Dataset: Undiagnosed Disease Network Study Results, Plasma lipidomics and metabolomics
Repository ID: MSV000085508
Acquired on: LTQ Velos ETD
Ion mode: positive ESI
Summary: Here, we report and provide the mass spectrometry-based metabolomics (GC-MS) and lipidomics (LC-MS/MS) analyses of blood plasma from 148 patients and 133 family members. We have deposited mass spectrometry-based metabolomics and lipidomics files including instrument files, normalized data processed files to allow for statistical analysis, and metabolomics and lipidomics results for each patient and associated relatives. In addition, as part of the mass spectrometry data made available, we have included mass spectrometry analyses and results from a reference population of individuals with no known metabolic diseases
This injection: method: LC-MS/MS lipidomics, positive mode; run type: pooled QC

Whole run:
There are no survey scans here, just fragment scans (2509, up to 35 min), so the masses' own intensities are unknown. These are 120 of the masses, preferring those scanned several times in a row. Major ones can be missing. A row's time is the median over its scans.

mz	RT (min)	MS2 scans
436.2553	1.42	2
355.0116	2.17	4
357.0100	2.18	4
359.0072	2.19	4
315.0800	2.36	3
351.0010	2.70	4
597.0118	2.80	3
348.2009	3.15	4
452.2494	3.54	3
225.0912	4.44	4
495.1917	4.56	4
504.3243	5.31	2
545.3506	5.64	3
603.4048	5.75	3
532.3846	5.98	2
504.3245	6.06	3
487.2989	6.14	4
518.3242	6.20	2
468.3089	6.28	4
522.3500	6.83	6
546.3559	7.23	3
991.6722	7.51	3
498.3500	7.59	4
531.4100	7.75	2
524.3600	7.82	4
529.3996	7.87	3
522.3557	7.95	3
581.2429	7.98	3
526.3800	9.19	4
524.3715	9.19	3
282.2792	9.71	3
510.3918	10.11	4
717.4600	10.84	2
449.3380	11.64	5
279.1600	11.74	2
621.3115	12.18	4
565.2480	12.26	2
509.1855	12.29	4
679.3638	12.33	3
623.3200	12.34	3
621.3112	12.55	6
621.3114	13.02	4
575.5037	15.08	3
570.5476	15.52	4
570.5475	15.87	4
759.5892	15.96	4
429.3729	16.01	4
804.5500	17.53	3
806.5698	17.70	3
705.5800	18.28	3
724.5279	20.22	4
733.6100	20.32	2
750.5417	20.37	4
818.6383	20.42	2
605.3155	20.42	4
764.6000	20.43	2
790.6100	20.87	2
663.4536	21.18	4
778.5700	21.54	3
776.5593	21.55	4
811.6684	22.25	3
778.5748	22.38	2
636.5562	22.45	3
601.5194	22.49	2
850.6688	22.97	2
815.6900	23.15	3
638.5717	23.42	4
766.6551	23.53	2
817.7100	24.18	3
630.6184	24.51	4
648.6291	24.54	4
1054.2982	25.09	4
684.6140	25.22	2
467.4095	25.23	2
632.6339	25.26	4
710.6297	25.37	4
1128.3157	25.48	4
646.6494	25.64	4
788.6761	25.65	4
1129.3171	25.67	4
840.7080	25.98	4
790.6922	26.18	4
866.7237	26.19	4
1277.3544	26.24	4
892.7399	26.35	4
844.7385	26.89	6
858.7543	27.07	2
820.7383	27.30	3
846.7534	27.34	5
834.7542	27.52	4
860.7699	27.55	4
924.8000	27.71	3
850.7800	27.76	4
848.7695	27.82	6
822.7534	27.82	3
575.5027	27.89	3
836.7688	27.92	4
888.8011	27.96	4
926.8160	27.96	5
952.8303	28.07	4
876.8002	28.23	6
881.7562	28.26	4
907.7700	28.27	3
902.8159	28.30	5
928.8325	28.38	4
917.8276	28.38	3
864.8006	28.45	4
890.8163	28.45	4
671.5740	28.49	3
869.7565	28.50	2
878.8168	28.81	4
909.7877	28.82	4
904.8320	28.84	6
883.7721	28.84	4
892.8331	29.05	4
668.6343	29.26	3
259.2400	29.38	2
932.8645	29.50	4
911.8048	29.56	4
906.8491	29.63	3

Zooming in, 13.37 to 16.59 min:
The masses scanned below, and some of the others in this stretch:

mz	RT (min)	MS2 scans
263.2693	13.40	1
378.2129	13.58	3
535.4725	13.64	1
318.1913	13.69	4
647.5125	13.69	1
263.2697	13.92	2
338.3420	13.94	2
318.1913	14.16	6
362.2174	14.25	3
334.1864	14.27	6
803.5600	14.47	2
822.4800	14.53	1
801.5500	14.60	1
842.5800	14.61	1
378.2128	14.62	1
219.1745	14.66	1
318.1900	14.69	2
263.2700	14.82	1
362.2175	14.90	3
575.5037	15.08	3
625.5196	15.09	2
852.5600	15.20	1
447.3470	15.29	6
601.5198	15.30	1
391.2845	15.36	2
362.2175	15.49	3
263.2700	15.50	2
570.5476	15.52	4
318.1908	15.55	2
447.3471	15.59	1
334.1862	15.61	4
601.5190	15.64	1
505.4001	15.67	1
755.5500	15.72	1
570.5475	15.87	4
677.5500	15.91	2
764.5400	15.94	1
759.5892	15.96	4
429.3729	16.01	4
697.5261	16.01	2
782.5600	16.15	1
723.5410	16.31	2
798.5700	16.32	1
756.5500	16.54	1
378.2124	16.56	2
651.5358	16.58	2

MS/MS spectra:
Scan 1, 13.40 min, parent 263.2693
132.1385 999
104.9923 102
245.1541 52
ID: Best ion formula, uncertain: C14H35N2O2+.
Peak assignments: 132.1385 C7H18NO+

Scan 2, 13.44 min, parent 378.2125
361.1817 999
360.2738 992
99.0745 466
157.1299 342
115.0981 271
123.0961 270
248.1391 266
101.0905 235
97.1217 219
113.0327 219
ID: Best ion formula, uncertain: C17H32NO8+. This scan alone may not settle the call.

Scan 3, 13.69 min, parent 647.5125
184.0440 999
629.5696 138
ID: Best ion formula, uncertain: C35H72N2O6P+. This scan alone may not settle the call.

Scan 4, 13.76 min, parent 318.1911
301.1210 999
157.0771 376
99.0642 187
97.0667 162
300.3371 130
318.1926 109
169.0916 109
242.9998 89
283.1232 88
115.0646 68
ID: The ion is C15H28NO6+. This scan alone may not settle the call. Much of the strong signal is not assigned to this ion.

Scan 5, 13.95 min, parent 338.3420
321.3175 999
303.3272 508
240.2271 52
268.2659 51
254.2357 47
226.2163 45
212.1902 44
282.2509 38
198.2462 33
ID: The ion is C22H44NO+. This scan alone may not settle the call.

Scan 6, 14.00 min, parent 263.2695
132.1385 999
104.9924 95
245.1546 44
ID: Best ion formula, uncertain: C14H35N2O2+.
Peak assignments: 132.1385 C7H18NO+

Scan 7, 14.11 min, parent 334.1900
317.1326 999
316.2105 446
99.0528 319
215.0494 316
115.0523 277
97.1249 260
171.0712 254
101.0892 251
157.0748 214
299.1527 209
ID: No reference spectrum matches. No confident formula. Losses from the precursor: H2O + NH3 to 299.1527.

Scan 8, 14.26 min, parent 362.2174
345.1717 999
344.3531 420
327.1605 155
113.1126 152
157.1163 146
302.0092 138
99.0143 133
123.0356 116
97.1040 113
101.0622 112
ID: The ion is C17H32NO7+. This scan alone may not settle the call.

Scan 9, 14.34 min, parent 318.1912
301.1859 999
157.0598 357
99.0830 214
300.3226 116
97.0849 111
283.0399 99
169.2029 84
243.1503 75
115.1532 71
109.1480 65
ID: Best ion formula, uncertain: C15H28NO6+. This scan alone may not settle the call.

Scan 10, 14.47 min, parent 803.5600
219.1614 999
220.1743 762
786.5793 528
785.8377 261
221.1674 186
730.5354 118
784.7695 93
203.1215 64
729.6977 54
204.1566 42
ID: Best ion formula, uncertain: C48H73N4O6+. What was isolated is the M+2 isotope of that ion.

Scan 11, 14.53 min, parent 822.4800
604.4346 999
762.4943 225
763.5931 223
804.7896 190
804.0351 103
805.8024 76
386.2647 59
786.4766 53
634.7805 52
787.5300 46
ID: Best ion formula, uncertain: C48H69KN3O6+. Another ion of the same compound would help confirm this.

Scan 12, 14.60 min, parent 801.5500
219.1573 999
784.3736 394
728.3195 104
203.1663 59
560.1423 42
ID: Tentatively Irganox 3114, CC(C)(C)c1cc(Cn2c(=O)n(Cc3cc(C(C)(C)C)c(O)c(C(C)(C)C)c3)c(=O)n(Cc3cc(C(C)(C)C)c(O)c(C(C)(C)C)c3)c2=O)cc(C(C)(C)C)c1O or a related isomer (C48H69N3O6, [M+NH4]+). This scan alone may not settle the call.
Candidates for C48H69N3O6 [M+NH4]+, with the chance of each: 28% Irganox 3114, CC(C)(C)c1cc(Cn2c(=O)n(Cc3cc(C(C)(C)C)c(O)c(C(C)(C)C)c3)c(=O)n(Cc3cc(C(C)(C)C)c(O)c(C(C)(C)C)c3)c2=O)cc(C(C)(C)C)c1O; 72% not listed

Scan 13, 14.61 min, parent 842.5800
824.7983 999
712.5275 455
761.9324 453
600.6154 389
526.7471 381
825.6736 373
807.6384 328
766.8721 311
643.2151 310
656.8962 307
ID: Best ion formula, uncertain: C50H76N5O6+. Another ion of the same compound would help confirm this.

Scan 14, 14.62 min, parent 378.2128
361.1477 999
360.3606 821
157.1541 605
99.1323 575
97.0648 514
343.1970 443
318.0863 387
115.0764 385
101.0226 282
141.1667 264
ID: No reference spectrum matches. No confident formula. By mass alone: 101.0226 C4H5O3+.

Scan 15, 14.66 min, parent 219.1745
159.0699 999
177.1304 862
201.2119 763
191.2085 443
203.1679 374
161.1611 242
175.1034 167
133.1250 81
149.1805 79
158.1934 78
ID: Best ion formula, uncertain: C15H23O+. This scan alone may not settle the call. Much of the strong signal is not assigned to this ion.

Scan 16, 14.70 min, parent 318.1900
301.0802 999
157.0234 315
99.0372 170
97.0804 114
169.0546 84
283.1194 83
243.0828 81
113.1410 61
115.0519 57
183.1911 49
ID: The ion is C15H28NO6+. This scan alone may not settle the call. Much of the strong signal is not assigned to this ion.

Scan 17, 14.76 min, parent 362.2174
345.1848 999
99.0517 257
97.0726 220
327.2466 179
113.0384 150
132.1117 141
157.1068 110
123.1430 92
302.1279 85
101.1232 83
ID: The ion is C17H32NO7+. This scan alone may not settle the call.

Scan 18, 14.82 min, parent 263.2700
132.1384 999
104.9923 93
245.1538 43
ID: Best ion formula, uncertain: C14H35N2O2+.
Peak assignments: 132.1384 C7H18NO+

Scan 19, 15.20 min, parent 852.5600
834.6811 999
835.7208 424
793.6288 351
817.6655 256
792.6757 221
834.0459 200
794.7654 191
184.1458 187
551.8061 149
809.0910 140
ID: Best ion formula, uncertain: C48H79NNaO10+. Another ion of the same compound would help confirm this.

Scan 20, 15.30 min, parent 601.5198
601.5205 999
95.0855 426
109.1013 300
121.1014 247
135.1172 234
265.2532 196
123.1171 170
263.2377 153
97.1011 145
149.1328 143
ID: Ion C39H69O4+, likely [M+H-H2O]+ of C39H70O5; structure open.
Peak assignments: 95.0855 C7H11+; 97.1011 C7H13+; 109.1013 C8H13+; 121.1014 C9H13+; 123.1171 C9H15+; 135.1172 C10H15+; 149.1328 C11H17+; 263.2377 C18H31O+; 265.2532 C18H33O+; 601.5205 C39H69O4+ precursor

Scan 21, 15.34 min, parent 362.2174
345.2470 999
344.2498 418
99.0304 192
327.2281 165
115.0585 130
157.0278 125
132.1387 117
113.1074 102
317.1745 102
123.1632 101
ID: The ion is C17H32NO7+. This scan alone may not settle the call.

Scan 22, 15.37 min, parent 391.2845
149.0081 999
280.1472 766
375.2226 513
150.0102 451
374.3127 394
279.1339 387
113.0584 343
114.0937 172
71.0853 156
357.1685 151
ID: Best ion formula, uncertain: C24H39O4+. Much of the strong signal is not assigned to this ion.

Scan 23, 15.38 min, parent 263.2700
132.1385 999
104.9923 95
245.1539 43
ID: Best ion formula, uncertain: C14H35N2O2+.
Peak assignments: 132.1385 C7H18NO+

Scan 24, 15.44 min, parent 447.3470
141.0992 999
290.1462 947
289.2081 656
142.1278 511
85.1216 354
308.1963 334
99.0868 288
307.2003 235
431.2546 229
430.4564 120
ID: Best ion formula, uncertain: C28H47O4+. This scan alone may not settle the call. Much of the strong signal is not assigned to this ion.

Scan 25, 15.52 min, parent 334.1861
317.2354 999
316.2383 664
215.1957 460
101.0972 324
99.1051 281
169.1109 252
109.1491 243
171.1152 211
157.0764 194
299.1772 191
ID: Best ion formula, uncertain: C15H28NO7+. This scan alone may not settle the call.

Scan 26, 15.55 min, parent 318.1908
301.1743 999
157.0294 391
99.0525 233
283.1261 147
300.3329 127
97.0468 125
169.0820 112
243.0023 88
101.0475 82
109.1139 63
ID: The ion is C15H28NO6+. This scan alone may not settle the call. Much of the strong signal is not assigned to this ion.

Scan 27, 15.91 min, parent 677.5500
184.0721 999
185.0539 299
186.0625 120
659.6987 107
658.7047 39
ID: Reads as inorganic or metal-containing ion. This scan alone may not settle the call.

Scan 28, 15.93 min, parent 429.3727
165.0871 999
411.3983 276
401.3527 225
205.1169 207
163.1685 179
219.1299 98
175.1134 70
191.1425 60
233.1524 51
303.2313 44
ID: Best ion formula, uncertain: C29H49O2+. Much of the strong signal is not assigned to this ion.

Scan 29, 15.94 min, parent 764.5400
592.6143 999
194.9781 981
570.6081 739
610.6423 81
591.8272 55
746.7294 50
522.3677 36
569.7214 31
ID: Best ion formula, uncertain: C40H79NO10P+. This scan alone may not settle the call. Much of the strong signal is not assigned to this ion.

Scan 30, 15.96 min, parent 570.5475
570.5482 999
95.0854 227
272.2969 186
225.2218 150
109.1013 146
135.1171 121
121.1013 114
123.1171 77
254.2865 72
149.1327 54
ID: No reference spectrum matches. No confident formula. By mass alone: 149.1327 C11H17+, 135.1171 C10H15+, 123.1171 C9H15+, 121.1013 C9H13+, 109.1013 C8H13+, 95.0854 C7H11+.

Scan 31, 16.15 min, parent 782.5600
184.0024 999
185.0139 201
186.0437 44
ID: Best ion formula, uncertain: C44H79NO8P+. What was isolated is the M+2 isotope of that ion.

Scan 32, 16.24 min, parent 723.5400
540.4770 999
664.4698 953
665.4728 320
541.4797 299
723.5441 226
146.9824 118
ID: A weak lead: SM 34:2;O2, C39H77N2O6P, [M+Na]+.
Peak assignments: 146.9824 C2H5NaO4P+; 664.4698 C36H68NNaO6P+ (loss of C3H9N); 723.5441 C39H77N2NaO6P+ precursor

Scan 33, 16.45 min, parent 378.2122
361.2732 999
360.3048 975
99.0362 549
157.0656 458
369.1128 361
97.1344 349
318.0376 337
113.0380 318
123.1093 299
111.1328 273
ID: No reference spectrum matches. No confident formula. By mass alone: 113.0380 C9H5+.

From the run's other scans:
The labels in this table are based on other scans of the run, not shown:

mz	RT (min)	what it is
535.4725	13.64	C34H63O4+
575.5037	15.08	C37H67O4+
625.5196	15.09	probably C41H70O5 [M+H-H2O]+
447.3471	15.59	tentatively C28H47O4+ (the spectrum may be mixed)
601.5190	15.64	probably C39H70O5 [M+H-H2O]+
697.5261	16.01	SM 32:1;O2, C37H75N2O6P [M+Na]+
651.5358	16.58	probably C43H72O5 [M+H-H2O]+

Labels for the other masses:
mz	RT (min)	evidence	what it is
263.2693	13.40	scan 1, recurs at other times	tentatively C14H35N2O2+ (perhaps background, or a peak's tail)
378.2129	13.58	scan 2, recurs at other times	tentatively C17H32NO8+ (perhaps background, or a peak's tail)
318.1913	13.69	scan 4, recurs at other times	probably C15H28NO6+ (the spectrum may be mixed) (perhaps background, or a peak's tail)
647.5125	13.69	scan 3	tentatively C35H72N2O6P+
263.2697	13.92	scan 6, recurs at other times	tentatively C14H35N2O2+ (perhaps background, or a peak's tail)
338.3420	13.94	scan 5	probably C22H44NO+
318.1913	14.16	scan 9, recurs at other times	tentatively C15H28NO6+ (perhaps background, or a peak's tail)
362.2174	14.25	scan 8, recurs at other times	probably C17H32NO7+ (perhaps background, or a peak's tail)
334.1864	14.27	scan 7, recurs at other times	unassigned (perhaps background, or a peak's tail)
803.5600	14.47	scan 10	perhaps an isotope peak of C48H73N4O6+
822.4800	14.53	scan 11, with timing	probably [M+K]+ of the molecule that gives 801.5500 (tentatively Irganox 3114 or an isomer), usually a lab contaminant
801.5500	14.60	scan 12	tentatively Irganox 3114 or an isomer, C48H69N3O6 [M+NH4]+, usually a lab contaminant
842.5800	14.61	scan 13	tentatively C50H76N5O6+
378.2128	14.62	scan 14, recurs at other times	unassigned (perhaps background, or a peak's tail)
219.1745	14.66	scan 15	tentatively C15H23O+ (the spectrum may be mixed)
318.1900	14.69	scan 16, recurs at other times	probably C15H28NO6+ (the spectrum may be mixed) (perhaps background, or a peak's tail)
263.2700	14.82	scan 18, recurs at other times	tentatively C14H35N2O2+ (perhaps background, or a peak's tail)
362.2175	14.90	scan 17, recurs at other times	probably C17H32NO7+ (perhaps background, or a peak's tail)
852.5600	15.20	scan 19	tentatively C48H79NNaO10+
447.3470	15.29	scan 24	tentatively C28H47O4+ (the spectrum may be mixed)
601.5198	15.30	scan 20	probably C39H70O5 [M+H-H2O]+
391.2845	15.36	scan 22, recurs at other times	tentatively C24H39O4+ (the spectrum may be mixed) (perhaps background, or a peak's tail)
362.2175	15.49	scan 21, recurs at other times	probably C17H32NO7+ (perhaps background, or a peak's tail)
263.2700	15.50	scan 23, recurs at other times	tentatively C14H35N2O2+ (perhaps background, or a peak's tail)
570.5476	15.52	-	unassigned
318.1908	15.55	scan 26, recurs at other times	probably C15H28NO6+ (the spectrum may be mixed) (perhaps background, or a peak's tail)
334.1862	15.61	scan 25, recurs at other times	tentatively C15H28NO7+ (perhaps background, or a peak's tail)
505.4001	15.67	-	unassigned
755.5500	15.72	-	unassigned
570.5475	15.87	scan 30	unassigned
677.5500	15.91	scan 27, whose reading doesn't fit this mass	unassigned
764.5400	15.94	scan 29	tentatively C40H79NO10P+ (the spectrum may be mixed)
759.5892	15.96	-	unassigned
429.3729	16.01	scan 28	tentatively C29H49O2+ (the spectrum may be mixed)
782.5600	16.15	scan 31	perhaps an isotope peak of C44H79NO8P+
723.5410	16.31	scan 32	tentatively SM 34:2;O2, C39H77N2O6P [M+Na]+
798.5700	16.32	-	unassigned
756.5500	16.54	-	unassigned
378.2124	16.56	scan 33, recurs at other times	unassigned (perhaps background, or a peak's tail)

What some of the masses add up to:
- At 14.60 min, 2 masses probably come from one molecule, tentatively Irganox 3114 or an isomer (C48H69N3O6), usually a lab contaminant: 801.5500 [M+NH4]+ and 822.4800 [M+K]+.